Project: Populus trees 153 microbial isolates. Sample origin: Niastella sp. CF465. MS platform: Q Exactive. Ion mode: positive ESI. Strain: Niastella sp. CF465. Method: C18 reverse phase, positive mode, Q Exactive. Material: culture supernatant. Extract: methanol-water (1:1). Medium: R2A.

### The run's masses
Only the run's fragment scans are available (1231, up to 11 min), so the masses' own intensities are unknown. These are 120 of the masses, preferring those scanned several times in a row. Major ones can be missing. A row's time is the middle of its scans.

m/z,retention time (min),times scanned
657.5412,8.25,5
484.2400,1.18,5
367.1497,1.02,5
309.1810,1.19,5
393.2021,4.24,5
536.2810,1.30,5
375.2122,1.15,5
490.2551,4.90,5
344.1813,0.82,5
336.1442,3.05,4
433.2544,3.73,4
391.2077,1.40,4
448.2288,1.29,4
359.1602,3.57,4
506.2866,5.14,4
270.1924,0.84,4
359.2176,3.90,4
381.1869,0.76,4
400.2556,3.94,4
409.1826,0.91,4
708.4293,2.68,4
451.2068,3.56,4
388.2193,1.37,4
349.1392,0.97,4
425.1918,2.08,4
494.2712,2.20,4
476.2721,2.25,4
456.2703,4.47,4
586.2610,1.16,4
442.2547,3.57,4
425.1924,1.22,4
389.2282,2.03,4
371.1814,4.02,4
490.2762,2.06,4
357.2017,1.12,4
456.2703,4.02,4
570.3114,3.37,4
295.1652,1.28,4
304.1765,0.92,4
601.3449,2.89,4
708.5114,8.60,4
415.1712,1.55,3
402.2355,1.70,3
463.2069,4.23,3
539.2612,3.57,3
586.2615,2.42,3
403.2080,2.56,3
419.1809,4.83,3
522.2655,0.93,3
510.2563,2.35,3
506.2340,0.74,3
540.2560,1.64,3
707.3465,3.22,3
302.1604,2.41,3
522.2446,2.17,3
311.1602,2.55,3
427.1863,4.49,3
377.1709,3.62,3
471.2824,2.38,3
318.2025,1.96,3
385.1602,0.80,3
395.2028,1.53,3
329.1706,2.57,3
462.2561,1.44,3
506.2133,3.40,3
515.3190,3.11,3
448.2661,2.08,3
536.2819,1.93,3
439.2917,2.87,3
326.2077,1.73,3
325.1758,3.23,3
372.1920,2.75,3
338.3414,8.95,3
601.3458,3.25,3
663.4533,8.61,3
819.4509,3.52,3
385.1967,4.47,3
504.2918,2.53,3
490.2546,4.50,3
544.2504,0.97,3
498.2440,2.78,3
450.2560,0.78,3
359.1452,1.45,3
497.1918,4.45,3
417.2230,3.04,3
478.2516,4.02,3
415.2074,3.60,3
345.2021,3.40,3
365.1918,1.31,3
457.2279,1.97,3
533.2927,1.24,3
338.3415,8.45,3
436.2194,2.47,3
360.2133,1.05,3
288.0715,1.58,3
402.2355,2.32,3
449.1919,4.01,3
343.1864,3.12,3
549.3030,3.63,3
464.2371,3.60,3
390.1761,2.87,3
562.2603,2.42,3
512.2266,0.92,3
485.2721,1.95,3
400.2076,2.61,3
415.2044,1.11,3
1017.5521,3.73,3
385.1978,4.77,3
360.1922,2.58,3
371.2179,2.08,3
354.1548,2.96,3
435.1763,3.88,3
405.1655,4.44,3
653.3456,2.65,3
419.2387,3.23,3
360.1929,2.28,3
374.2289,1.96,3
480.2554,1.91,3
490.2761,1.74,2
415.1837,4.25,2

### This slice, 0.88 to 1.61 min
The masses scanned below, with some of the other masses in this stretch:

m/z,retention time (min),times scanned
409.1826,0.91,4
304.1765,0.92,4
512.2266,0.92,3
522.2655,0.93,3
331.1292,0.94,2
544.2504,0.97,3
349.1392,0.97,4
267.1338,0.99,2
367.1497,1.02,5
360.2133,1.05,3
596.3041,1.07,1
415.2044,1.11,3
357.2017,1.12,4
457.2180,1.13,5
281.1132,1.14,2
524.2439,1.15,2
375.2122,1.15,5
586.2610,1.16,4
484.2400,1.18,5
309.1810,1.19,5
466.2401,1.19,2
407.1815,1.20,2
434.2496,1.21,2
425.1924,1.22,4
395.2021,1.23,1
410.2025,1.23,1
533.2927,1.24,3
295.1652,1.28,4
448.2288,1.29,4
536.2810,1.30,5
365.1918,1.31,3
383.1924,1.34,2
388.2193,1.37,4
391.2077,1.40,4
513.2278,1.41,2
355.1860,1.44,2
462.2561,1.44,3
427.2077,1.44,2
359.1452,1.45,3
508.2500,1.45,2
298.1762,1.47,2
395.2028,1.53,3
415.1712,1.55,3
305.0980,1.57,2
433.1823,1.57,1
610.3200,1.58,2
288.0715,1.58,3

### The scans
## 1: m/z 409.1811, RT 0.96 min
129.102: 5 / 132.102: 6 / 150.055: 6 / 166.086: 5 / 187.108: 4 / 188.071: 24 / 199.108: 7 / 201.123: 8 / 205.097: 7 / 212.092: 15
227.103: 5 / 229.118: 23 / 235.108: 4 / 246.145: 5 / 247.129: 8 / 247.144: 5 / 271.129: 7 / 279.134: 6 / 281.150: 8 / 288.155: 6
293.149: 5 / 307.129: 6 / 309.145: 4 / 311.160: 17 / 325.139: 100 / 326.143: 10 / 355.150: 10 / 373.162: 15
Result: Likely formula C16H28N2O10 ([M+H]+, ion C16H29N2O10+). Confidence 0.75.
Peaks:
  132.102 C6H14NO2+
  150.055 C8H8NO2+
  166.086 C9H12NO2+
  187.108 C8H15N2O3+
  188.071 C11H10NO2+
  199.108 C9H15N2O3+
  201.123 C9H17N2O3+
  205.097 C11H13N2O2+
  212.092 C10H14NO4+
  227.103 C10H15N2O4+
  229.118 C10H17N2O4+
  247.129 C10H19N2O5+
  247.144 C14H19N2O2+
  271.129 C12H19N2O5+
  279.134 C14H19N2O4+
  281.150 C14H21N2O4+
  293.149 C15H21N2O4+
  307.129 C15H19N2O5+
  309.145 C15H21N2O5+
  311.160 C15H23N2O5+
  325.139 C15H21N2O6+
  355.150 C16H23N2O7+ (3 H2O lost)
  373.162 C16H25N2O8+ (2 H2O lost)

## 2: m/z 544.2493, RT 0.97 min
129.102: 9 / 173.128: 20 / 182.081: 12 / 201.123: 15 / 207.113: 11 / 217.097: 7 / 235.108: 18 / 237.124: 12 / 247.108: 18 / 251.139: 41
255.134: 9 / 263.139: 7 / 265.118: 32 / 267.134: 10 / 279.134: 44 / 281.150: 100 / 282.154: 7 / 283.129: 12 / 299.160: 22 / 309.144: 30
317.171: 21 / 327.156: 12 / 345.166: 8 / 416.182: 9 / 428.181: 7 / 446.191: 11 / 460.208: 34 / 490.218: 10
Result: Best ion formula, uncertain: C24H38N3O11+. Confidence 0.55.
Peaks:
  173.128 C8H17N2O2+
  182.081 C9H12NO3+
  201.123 C9H17N2O3+
  207.113 C11H15N2O2+
  217.097 C12H13N2O2+
  235.108 C12H15N2O3+
  237.124 C12H17N2O3+
  247.108 C13H15N2O3+
  251.139 C13H19N2O3+
  255.134 C12H19N2O4+
  263.139 C14H19N2O3+
  265.118 C13H17N2O4+
  267.134 C13H19N2O4+
  279.134 C14H19N2O4+
  281.150 C14H21N2O4+
  283.129 C13H19N2O5+
  299.160 C14H23N2O5+
  309.144 C15H21N2O5+
  317.171 C14H25N2O6+
  327.156 C15H23N2O6+
  345.166 C15H25N2O7+
  416.182 C21H26N3O6+
  428.181 C22H26N3O6+
  446.191 C22H28N3O7+
  460.208 C23H30N3O7+
  490.218 C24H32N3O8+ (3 H2O lost)

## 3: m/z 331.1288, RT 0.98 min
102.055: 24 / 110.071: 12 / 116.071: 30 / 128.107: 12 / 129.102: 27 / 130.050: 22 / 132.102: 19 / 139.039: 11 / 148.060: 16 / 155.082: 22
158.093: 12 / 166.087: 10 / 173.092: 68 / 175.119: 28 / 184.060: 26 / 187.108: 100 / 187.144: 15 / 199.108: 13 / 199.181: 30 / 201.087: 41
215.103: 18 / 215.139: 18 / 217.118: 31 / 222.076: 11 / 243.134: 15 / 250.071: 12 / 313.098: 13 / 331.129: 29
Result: Ranked ion formulas (unconfirmed): C17H19N2O5+ 0.49. Small ions: 173.092 C7H13N2O3+, 166.087 C9H12NO2+, 158.093 C6H12N3O2+, 155.082 C7H11N2O2+, 139.039 C7H7O3+, 132.102 C6H14NO2+, 130.050 C5H8NO3+, 128.107 C7H14NO+, 116.071 C5H10NO2+, 110.071 C5H8N3+, 102.055 C4H8NO2+.

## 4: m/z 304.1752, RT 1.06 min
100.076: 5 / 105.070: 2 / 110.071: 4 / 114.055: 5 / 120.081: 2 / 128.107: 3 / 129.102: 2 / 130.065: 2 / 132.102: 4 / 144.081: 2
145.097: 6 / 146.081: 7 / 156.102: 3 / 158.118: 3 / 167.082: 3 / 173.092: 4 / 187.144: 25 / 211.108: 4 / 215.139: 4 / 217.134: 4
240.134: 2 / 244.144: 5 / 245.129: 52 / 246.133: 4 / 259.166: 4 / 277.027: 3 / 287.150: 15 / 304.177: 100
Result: Tentatively N=C(N)NCCCC1NC(=O)C(Cc2ccccc2)NC1=O or a related isomer (C15H21N5O2, [M+H]+). Confidence 0.58. Class: Carboxylic acids and derivatives.
Peaks:
  100.076 C5H10NO+
  105.070 C8H9+
  110.071 C5H8N3+
  114.055 C5H8NO2+
  128.107 C7H14NO+
  130.065 C9H8N+
  132.102 C6H14NO2+
  144.081 C10H10N+
  145.097 C6H13N2O2+
  156.102 C8H14NO2+
  158.118 C8H16NO2+
  167.082 C8H11N2O2+
  187.144 C9H19N2O2+
  217.134 C13H17N2O+ (C2H5N3O lost)
  244.144 C14H18N3O+ (CH4N2O lost)
  245.129 C14H17N2O2+ (CH5N3 lost)
  287.150 C15H19N4O2+ (NH3 lost)
  304.177 precursor

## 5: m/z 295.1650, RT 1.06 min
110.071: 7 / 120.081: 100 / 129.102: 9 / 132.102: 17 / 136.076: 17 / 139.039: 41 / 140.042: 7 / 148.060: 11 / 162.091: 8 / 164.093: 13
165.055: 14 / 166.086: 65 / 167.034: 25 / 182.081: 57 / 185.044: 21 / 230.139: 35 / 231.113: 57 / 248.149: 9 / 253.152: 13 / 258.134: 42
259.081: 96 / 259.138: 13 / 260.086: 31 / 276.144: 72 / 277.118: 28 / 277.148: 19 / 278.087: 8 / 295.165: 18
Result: Tentatively H-Tyr-Leu-OH, CC(C)CC(NC(=O)C(N)Cc1ccc(O)cc1)C(=O)O or a related isomer (C15H22N2O4, [M+H]+). Confidence 0.53.
Peaks:
  132.102 C6H14NO2+
  136.076 C8H10NO+
  139.039 C7H7O3+
  148.060 C5H10NO4+
  162.091 C10H12NO+
  165.055 C9H9O3+
  166.086 C9H12NO2+
  167.034 C8H7O4+
  182.081 C9H12NO3+
  230.139 C11H20NO4+ (C4H3N lost)
  231.113 C13H15N2O2+
  295.165 precursor

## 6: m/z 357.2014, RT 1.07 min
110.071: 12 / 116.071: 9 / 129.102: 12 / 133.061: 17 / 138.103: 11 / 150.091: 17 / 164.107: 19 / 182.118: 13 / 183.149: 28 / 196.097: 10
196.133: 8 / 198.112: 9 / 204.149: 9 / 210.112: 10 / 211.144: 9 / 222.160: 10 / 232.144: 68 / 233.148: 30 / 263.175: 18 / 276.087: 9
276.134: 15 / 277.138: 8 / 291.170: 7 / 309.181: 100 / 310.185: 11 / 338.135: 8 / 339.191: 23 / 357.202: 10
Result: Likely formula C17H28N2O6 ([M+H]+, ion C17H29N2O6+). A better scan would help confirm this. Confidence 0.74.
Peaks:
  116.071 C5H10NO2+
  133.061 C4H9N2O3+
  150.091 C9H12NO+
  164.107 C10H14NO+
  182.118 C10H16NO2+
  183.149 C10H19N2O+
  196.097 C10H14NO3+
  196.133 C11H18NO2+
  198.112 C10H16NO3+
  210.112 C11H16NO3+
  211.144 C11H19N2O2+
  263.175 C15H23N2O2+ (C2H6O4 lost)
  291.170 C16H23N2O3+
  309.181 C16H25N2O4+ (CH4O2 lost)
  339.191 C17H27N2O5+ (H2O lost)
  357.202 precursor

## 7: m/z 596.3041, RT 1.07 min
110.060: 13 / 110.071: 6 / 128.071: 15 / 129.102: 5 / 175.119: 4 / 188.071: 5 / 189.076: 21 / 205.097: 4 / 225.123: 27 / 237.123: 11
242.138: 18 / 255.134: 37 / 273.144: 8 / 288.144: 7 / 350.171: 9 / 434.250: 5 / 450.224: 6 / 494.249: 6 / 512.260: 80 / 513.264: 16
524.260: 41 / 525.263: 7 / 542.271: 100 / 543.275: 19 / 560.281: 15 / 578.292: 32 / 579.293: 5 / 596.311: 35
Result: Likely formula C26H41N7O9 ([M+H]+, ion C26H42N7O9+). A better scan would help confirm this. Confidence 0.70.
Peaks:
  110.060 C6H8NO+
  110.071 C5H8N3+
  128.071 C6H10NO2+
  188.071 C11H10NO2+
  189.076 C8H13O5+
  205.097 C11H13N2O2+
  225.123 C11H17N2O3+
  237.123 C12H17N2O3+
  242.138 C12H20NO4+
  255.134 C12H19N2O4+
  273.144 C12H21N2O5+
  288.144 C13H22NO6+
  350.171 C17H24N3O5+
  434.250 C19H36N3O8+
  494.249 C24H36N3O8+
  578.292 C26H40N7O8+ (H2O lost)
  596.311 precursor

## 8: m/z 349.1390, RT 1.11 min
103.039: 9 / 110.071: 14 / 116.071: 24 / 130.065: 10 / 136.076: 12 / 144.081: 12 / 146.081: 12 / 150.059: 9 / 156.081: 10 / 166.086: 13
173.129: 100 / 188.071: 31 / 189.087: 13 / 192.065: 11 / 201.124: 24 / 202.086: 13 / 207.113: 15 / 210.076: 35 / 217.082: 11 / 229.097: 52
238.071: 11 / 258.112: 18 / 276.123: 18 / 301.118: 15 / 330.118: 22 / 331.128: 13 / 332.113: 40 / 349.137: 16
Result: Likely formula C17H20N2O6 ([M+H]+, ion C17H21N2O6+). Confidence 0.89.
Structure candidates for C17H20N2O6 [M+H]+, most likely first:
  O=C(O)CCCC(NC(Cc1c[nH]c2ccccc12)C(=O)O)C(=O)O 18%
  other 82%
Peaks:
  103.039 C4H7O3+
  116.071 C5H10NO2+
  130.065 C9H8N+
  136.076 C8H10NO+
  144.081 C10H10N+
  146.081 C6H12NO3+
  156.081 C11H10N+
  166.086 C9H12NO2+
  188.071 C11H10NO2+
  189.087 C7H13N2O4+
  192.065 C10H10NO3+
  201.124 C9H17N2O3+
  202.086 C12H12NO2+
  207.113 C11H15N2O2+
  210.076 C10H12NO4+
  217.082 C8H13N2O5+
  229.097 C13H13N2O2+
  238.071 C11H12NO5+
  258.112 C15H16NO3+ (C2H5NO3 lost)
  276.123 C15H18NO4+ (C2H3NO2 lost)
  301.118 C16H17N2O4+ (CH4O2 lost)
  331.128 C17H19N2O5+ (H2O lost)
  332.113 C17H18NO6+ (NH3 lost)
  349.137 precursor

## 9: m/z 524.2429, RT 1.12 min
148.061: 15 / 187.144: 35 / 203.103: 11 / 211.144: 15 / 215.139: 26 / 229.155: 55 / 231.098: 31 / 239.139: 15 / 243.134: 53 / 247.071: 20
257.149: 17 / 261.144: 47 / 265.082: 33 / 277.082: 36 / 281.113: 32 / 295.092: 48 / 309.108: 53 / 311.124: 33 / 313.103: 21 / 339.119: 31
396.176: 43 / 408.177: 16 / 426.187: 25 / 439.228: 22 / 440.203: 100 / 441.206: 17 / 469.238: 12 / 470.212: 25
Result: Best ion formula, uncertain: C21H38N3O12+. A better scan would help confirm this. Confidence 0.69.
Peaks:
  148.061 C5H10NO4+
  187.144 C9H19N2O2+
  203.103 C8H15N2O4+
  211.144 C11H19N2O2+
  215.139 C10H19N2O3+
  229.155 C11H21N2O3+
  231.098 C9H15N2O5+
  239.139 C12H19N2O3+
  243.134 C11H19N2O4+
  247.071 C12H11N2O4+
  257.149 C12H21N2O4+
  261.144 C11H21N2O5+
  265.082 C12H13N2O5+
  277.082 C13H13N2O5+
  281.113 C13H17N2O5+
  396.176 C18H26N3O7+
  408.177 C19H26N3O7+
  426.187 C19H28N3O8+
  439.228 C18H35N2O10+ (C3H3NO2 lost)
  440.203 C20H30N3O8+
  469.238 C19H37N2O11+ (C2HNO lost)
  470.212 C21H32N3O9+ (3 H2O lost)

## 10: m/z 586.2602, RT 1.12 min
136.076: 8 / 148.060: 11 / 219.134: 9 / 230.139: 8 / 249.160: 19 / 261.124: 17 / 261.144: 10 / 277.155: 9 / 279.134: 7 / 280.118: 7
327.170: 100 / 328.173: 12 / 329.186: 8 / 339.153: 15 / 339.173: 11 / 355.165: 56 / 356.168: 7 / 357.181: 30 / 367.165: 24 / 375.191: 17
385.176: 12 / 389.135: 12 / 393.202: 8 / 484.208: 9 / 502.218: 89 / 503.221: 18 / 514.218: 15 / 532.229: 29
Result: Mass differences fit 3 H2O to 532.229. Small ions: 136.076 C8H10NO+.

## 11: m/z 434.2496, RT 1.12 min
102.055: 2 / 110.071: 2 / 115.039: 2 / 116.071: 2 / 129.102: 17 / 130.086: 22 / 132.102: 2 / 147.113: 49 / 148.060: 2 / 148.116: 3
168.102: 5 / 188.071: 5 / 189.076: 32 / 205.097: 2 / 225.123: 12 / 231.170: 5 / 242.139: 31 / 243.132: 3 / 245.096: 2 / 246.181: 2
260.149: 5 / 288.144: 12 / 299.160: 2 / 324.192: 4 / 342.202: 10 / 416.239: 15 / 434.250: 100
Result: Likely formula C19H35N3O8 ([M+H]+, ion C19H36N3O8+). Confidence 0.87.
Peaks:
  110.071 C5H8N3+
  115.039 C5H7O3+
  116.071 C5H10NO2+
  130.086 C6H12NO2+
  147.113 C6H15N2O2+
  168.102 C9H14NO2+
  188.071 C11H10NO2+
  189.076 C8H13O5+
  205.097 C11H13N2O2+
  225.123 C11H17N2O3+
  231.170 C11H23N2O3+
  242.139 C12H20NO4+
  260.149 C12H22NO5+
  288.144 C13H22NO6+
  299.160 C14H23N2O5+
  324.192 C16H26N3O4+
  342.202 C16H28N3O5+ (C3H8O3 lost)
  416.239 C19H34N3O7+ (H2O lost)
  434.250 precursor

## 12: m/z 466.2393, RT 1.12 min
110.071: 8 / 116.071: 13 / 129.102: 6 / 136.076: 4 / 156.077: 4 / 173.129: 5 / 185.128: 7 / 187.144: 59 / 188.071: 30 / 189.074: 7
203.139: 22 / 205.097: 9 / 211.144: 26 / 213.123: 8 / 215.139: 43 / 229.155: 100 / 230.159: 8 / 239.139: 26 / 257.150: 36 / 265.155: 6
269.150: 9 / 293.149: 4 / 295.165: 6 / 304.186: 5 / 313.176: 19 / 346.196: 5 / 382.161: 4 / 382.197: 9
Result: Best ion formula, uncertain: C19H36N3O10+. Confidence 0.64.
Peaks:
  110.071 C5H8N3+
  116.071 C5H10NO2+
  136.076 C8H10NO+
  156.077 C6H10N3O2+
  173.129 C8H17N2O2+
  185.128 C9H17N2O2+
  187.144 C9H19N2O2+
  188.071 C11H10NO2+
  203.139 C9H19N2O3+
  205.097 C11H13N2O2+
  211.144 C11H19N2O2+
  213.123 C10H17N2O3+
  215.139 C10H19N2O3+
  229.155 C11H21N2O3+
  239.139 C12H19N2O3+
  257.150 C12H21N2O4+
  269.150 C13H21N2O4+
  304.186 C13H26N3O5+
  313.176 C15H25N2O5+
  346.196 C15H28N3O6+
  382.161 C17H24N3O7+
  382.197 C18H28N3O6+

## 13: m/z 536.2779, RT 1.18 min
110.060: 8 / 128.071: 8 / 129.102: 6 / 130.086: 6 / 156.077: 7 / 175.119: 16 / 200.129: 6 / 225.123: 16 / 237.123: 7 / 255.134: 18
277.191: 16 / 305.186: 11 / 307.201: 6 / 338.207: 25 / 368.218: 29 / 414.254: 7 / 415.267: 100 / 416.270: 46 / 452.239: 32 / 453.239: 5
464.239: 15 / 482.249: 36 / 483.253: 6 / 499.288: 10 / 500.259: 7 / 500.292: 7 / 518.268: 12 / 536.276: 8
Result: Ranked ion formulas (unconfirmed): C27H42N3O6S+ 0.18. Mass differences fit H2O to 518.268. Small ions: 156.077 C6H10N3O2+, 130.086 C6H12NO2+, 128.071 C6H10NO2+, 110.060 C6H8NO+.

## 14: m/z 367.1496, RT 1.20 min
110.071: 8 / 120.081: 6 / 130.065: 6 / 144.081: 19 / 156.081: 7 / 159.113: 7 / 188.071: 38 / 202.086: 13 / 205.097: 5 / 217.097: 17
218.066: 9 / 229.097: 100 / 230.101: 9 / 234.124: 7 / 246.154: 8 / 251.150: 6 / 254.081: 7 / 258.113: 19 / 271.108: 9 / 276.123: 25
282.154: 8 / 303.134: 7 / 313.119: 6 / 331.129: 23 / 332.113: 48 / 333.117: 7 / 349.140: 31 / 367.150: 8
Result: [M+H]+ of C17H22N2O7; probably 1-beta-D-Glucopyranosyl-L-tryptophan, NC(Cc1cn(C2OC(CO)C(O)C(O)C2O)c2ccccc12)C(=O)O or a near isomer. Confidence 0.82.
Peaks:
  130.065 C9H8N+
  144.081 C10H10N+
  156.081 C11H10N+
  159.113 C7H15N2O2+
  188.071 C11H10NO2+
  202.086 C12H12NO2+
  205.097 C11H13N2O2+
  217.097 C12H13N2O2+
  218.066 C8H12NO6+
  229.097 C13H13N2O2+
  254.081 C15H12NO3+
  258.113 C15H16NO3+
  271.108 C15H15N2O3+
  276.123 C15H18NO4+ (C2H5NO3 lost)
  303.134 C16H19N2O4+ (CH2O2 + H2O lost)
  313.119 C17H17N2O4+ (3 H2O lost)
  331.129 C17H19N2O5+ (2 H2O lost)
  332.113 C17H18NO6+ (H2O + NH3 lost)
  349.140 C17H21N2O6+ (H2O lost)
  367.150 precursor

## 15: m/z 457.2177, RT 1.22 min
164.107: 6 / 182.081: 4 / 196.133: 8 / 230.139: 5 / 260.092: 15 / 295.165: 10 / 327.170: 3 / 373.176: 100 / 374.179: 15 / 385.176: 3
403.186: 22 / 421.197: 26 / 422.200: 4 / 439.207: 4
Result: Likely formula C21H32N2O9 ([M+H]+, ion C21H33N2O9+). Confidence 0.88.
Peaks:
  164.107 C10H14NO+
  182.081 C9H12NO3+
  196.133 C11H18NO2+
  230.139 C11H20NO4+
  295.165 C15H23N2O4+
  373.176 C20H25N2O5+
  403.186 C21H27N2O6+ (3 H2O lost)
  421.197 C21H29N2O7+ (2 H2O lost)

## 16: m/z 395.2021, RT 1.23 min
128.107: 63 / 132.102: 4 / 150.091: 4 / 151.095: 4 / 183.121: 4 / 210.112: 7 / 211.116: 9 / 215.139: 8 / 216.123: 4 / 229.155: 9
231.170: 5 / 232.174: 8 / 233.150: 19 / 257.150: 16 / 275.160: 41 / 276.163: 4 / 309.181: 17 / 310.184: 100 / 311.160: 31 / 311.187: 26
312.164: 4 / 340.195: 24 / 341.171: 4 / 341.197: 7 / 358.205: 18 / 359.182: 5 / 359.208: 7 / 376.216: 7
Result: Mass differences fit C6H10O5 to 233.150. Small ions: 128.107 C7H14NO+.

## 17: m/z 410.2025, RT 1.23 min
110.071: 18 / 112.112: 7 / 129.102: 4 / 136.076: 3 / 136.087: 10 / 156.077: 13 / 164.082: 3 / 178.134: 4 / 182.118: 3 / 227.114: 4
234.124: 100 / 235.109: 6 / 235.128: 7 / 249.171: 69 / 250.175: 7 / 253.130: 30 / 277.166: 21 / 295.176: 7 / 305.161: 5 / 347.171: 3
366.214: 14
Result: Best ion formula, uncertain: C16H29N5NaO6+. Another ion of the same compound would help confirm this. Confidence 0.64.
Peaks:
  110.071 C5H8N3+
  112.112 C7H14N+
  136.087 C7H10N3+
  156.077 C6H10N3O2+
  234.124 C12H16N3O2+
  249.171 C13H21N4O+
  253.130 C11H17N4O3+
  277.166 C14H21N4O2+
  295.176 C14H23N4O3+
  305.161 C15H21N4O3+

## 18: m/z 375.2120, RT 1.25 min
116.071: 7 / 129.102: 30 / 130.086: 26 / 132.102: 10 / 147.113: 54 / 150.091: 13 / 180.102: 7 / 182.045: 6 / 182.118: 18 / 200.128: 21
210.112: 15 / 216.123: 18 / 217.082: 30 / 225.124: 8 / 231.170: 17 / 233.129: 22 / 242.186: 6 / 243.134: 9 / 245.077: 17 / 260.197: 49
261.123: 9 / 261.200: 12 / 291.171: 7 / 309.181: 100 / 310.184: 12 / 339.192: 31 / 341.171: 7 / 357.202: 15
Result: Best ion formula, uncertain: C17H31N2O7+. Confidence 0.88.
Peaks:
  116.071 C5H10NO2+
  130.086 C6H12NO2+
  132.102 C6H14NO2+
  147.113 C6H15N2O2+
  150.091 C9H12NO+
  180.102 C10H14NO2+
  182.045 C8H8NO4+
  182.118 C10H16NO2+
  200.128 C10H18NO3+
  210.112 C11H16NO3+
  216.123 C10H18NO4+
  217.082 C8H13N2O5+
  225.124 C11H17N2O3+
  231.170 C11H23N2O3+
  243.134 C11H19N2O4+
  245.077 C9H13N2O6+
  261.123 C14H17N2O3+
  291.171 C16H23N2O3+
  309.181 C16H25N2O4+
  339.192 C17H27N2O5+ (2 H2O lost)
  341.171 C16H25N2O6+
  357.202 C17H29N2O6+ (H2O lost)

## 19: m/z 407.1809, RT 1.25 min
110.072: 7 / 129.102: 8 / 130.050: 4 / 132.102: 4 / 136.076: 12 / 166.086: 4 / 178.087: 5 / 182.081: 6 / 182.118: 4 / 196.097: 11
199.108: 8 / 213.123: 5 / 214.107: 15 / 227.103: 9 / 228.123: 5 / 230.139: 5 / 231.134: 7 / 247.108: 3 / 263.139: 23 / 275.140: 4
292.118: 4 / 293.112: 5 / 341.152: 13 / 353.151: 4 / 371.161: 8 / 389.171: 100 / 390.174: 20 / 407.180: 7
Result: Likely formula C20H26N2O7 ([M+H]+, ion C20H27N2O7+). Confidence 0.71.
Peaks:
  130.050 C5H8NO3+
  136.076 C8H10NO+
  166.086 C9H12NO2+
  178.087 C10H12NO2+
  182.081 C9H12NO3+
  196.097 C10H14NO3+
  199.108 C9H15N2O3+
  213.123 C10H17N2O3+
  214.107 C10H16NO4+
  227.103 C10H15N2O4+
  228.123 C11H18NO4+
  230.139 C11H20NO4+
  231.134 C10H19N2O4+
  263.139 C14H19N2O3+
  371.161 C20H23N2O5+ (2 H2O lost)
  389.171 C20H25N2O6+ (H2O lost)
  407.180 precursor

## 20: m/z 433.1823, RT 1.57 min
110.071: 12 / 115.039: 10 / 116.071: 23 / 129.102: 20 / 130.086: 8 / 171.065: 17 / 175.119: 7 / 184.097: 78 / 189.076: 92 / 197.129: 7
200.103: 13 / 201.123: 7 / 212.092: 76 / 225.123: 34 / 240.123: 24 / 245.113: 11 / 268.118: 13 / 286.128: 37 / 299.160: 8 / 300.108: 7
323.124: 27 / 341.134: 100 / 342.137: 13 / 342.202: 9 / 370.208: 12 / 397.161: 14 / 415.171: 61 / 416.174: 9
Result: Likely formula C18H28N2O10 ([M+H]+, ion C18H29N2O10+). Confidence 0.99.
Peaks:
  115.039 C5H7O3+
  116.071 C5H10NO2+
  130.086 C6H12NO2+
  171.065 C8H11O4+
  184.097 C9H14NO3+
  189.076 C8H13O5+
  197.129 C10H17N2O2+
  201.123 C9H17N2O3+
  212.092 C10H14NO4+
  225.123 C11H17N2O3+
  240.123 C12H18NO4+
  245.113 C10H17N2O5+
  268.118 C13H18NO5+
  286.128 C13H20NO6+
  299.160 C14H23N2O5+
  300.108 C13H18NO7+
  323.124 C15H19N2O6+
  341.134 C15H21N2O7+ (C3H8O3 lost)
  397.161 C18H25N2O8+ (2 H2O lost)
  415.171 C18H27N2O9+ (H2O lost)

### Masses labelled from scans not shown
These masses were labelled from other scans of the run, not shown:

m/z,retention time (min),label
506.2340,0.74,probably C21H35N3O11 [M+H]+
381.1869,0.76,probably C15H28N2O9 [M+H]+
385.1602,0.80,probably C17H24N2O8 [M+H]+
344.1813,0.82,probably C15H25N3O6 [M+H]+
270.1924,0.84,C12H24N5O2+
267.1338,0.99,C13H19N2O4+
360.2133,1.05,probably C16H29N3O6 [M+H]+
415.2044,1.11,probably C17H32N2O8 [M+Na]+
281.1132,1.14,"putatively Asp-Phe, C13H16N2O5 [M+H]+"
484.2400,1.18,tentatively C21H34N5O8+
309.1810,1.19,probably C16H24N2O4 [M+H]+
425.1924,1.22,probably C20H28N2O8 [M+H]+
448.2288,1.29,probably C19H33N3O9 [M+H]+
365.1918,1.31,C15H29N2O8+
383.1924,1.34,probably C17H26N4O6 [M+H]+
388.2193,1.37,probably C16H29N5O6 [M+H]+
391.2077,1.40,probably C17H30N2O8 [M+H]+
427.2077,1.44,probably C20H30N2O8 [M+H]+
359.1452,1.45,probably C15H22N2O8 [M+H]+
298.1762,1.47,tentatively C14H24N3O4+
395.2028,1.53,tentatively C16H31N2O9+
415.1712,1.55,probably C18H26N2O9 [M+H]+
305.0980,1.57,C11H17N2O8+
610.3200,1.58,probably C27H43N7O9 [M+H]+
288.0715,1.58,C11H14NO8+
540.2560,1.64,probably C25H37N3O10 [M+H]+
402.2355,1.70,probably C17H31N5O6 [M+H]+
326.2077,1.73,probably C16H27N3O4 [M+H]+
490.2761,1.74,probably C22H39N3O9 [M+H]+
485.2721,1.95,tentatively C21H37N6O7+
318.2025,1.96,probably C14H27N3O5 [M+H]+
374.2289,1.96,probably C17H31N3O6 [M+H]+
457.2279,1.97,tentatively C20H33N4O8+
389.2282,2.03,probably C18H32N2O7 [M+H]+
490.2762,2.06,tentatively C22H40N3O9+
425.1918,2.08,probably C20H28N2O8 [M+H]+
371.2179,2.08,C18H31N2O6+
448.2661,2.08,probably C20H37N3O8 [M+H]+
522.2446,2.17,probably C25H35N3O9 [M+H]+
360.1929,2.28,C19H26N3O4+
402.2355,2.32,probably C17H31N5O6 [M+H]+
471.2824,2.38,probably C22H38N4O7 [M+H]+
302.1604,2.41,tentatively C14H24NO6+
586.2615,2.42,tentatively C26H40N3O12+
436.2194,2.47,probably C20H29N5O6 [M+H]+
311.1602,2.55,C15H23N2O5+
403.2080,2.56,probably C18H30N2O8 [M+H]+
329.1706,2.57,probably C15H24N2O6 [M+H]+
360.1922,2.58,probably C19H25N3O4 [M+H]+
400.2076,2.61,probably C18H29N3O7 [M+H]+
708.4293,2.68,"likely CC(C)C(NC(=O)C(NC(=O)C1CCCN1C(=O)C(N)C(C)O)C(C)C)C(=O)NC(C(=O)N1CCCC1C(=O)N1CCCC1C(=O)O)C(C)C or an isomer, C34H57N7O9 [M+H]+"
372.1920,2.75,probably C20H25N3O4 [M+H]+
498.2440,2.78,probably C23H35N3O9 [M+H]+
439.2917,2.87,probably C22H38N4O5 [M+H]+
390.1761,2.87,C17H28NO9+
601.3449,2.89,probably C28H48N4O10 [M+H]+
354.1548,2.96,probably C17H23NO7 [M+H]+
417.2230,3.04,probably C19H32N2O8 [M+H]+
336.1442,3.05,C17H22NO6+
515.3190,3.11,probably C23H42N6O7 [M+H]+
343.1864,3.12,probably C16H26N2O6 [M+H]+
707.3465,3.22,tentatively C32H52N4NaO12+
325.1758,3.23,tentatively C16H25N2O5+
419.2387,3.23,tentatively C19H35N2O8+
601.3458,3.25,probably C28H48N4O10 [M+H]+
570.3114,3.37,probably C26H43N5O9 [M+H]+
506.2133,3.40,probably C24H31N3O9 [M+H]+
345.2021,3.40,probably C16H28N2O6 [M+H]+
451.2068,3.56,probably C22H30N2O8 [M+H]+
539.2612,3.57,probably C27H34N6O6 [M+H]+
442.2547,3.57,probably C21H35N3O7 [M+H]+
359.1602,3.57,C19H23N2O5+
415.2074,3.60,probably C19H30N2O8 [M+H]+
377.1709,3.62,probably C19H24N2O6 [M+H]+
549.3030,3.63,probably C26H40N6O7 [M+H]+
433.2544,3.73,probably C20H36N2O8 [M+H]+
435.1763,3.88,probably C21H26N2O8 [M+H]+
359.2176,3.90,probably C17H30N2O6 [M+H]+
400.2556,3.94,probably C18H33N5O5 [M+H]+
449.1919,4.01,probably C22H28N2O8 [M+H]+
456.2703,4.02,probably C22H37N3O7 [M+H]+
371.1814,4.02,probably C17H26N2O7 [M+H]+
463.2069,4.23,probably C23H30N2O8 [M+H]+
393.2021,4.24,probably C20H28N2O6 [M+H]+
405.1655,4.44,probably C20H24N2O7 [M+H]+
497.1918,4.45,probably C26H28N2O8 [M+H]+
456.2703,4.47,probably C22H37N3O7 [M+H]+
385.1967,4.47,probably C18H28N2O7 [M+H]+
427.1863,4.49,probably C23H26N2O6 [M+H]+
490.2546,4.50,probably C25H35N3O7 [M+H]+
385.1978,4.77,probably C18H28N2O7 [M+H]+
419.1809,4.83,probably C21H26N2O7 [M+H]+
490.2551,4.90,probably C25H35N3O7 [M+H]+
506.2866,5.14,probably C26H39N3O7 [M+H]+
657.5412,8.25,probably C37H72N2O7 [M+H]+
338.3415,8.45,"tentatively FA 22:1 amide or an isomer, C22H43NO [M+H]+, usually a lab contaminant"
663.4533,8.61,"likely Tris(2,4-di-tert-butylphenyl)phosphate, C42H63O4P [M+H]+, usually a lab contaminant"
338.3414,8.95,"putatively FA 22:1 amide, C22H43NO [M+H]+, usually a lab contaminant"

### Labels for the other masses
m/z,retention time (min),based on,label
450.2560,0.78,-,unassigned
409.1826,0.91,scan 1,probably C16H28N2O10 [M+H]+
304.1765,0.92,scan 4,"tentatively N=C(N)NCCCC1NC(=O)C(Cc2ccccc2)NC1=O or an isomer, C15H21N5O2 [M+H]+"
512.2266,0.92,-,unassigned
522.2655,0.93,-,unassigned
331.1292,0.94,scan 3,unassigned
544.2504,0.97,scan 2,tentatively C24H38N3O11+
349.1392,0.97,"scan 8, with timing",probably [M+H-H2O]+ of the molecule that gives 367.1497 (likely 1-beta-D-Glucopyranosyl-L-tryptophan or an isomer)
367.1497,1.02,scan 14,"likely 1-beta-D-Glucopyranosyl-L-tryptophan or an isomer, C17H22N2O7 [M+H]+"
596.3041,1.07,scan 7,probably C26H41N7O9 [M+H]+
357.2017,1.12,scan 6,probably C17H28N2O6 [M+H]+
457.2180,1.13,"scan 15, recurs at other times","probably C21H32N2O9 [M+H]+ (perhaps background, or a peak's tail)"
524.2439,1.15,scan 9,tentatively C21H38N3O12+
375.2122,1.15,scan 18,tentatively C17H31N2O7+
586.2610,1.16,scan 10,unassigned
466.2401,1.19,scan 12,tentatively C19H36N3O10+
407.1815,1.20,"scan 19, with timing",probably [M+H-H2O]+ of the molecule that gives 425.1924 (C20H28N2O8)
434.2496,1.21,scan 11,probably C19H35N3O8 [M+H]+
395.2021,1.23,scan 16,unassigned
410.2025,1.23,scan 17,tentatively C16H29N5NaO6+
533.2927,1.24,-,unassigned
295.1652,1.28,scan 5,"tentatively H-Tyr-Leu-OH or an isomer, C15H22N2O4 [M+H]+"
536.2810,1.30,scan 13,unassigned
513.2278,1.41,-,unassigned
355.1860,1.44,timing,probably [M+H-2H2O]+ of the molecule that gives 391.2077 (C17H30N2O8)
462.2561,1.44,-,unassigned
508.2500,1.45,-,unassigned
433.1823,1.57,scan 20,probably C18H28N2O10 [M+H]+
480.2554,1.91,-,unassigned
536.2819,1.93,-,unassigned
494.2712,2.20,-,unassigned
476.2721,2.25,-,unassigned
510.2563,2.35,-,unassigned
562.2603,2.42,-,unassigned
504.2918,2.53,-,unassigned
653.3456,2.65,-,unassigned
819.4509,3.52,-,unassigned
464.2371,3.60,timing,probably [M+Na]+ of the molecule that gives 442.2547 (C21H35N3O7)
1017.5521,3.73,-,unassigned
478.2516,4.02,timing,probably [M+Na]+ of the molecule that gives 456.2703 (C22H37N3O7)
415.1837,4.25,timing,probably [M+Na]+ of the molecule that gives 393.2021 (C20H28N2O6)
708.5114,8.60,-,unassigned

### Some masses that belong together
- At 1.02 min, 2 masses probably come from one molecule, likely 1-beta-D-Glucopyranosyl-L-tryptophan or an isomer (C17H22N2O7): 367.1497 [M+H]+ and 349.1392 [M+H-H2O]+.
- At 1.22 min, 2 masses probably come from one molecule, C20H28N2O8: 425.1924 [M+H]+ and 407.1815 [M+H-H2O]+.
- At 1.40 min, 2 masses probably come from one molecule, C17H30N2O8: 391.2077 [M+H]+ and 355.1860 [M+H-2H2O]+.
- At 3.57 min, 2 masses probably come from one molecule, C21H35N3O7: 442.2547 [M+H]+ and 464.2371 [M+Na]+.
- At 4.02 min, 2 masses probably come from one molecule, C22H37N3O7: 456.2703 [M+H]+ and 478.2516 [M+Na]+.
- At 4.24 min, 2 masses probably come from one molecule, C20H28N2O6: 393.2021 [M+H]+ and 415.1837 [M+Na]+.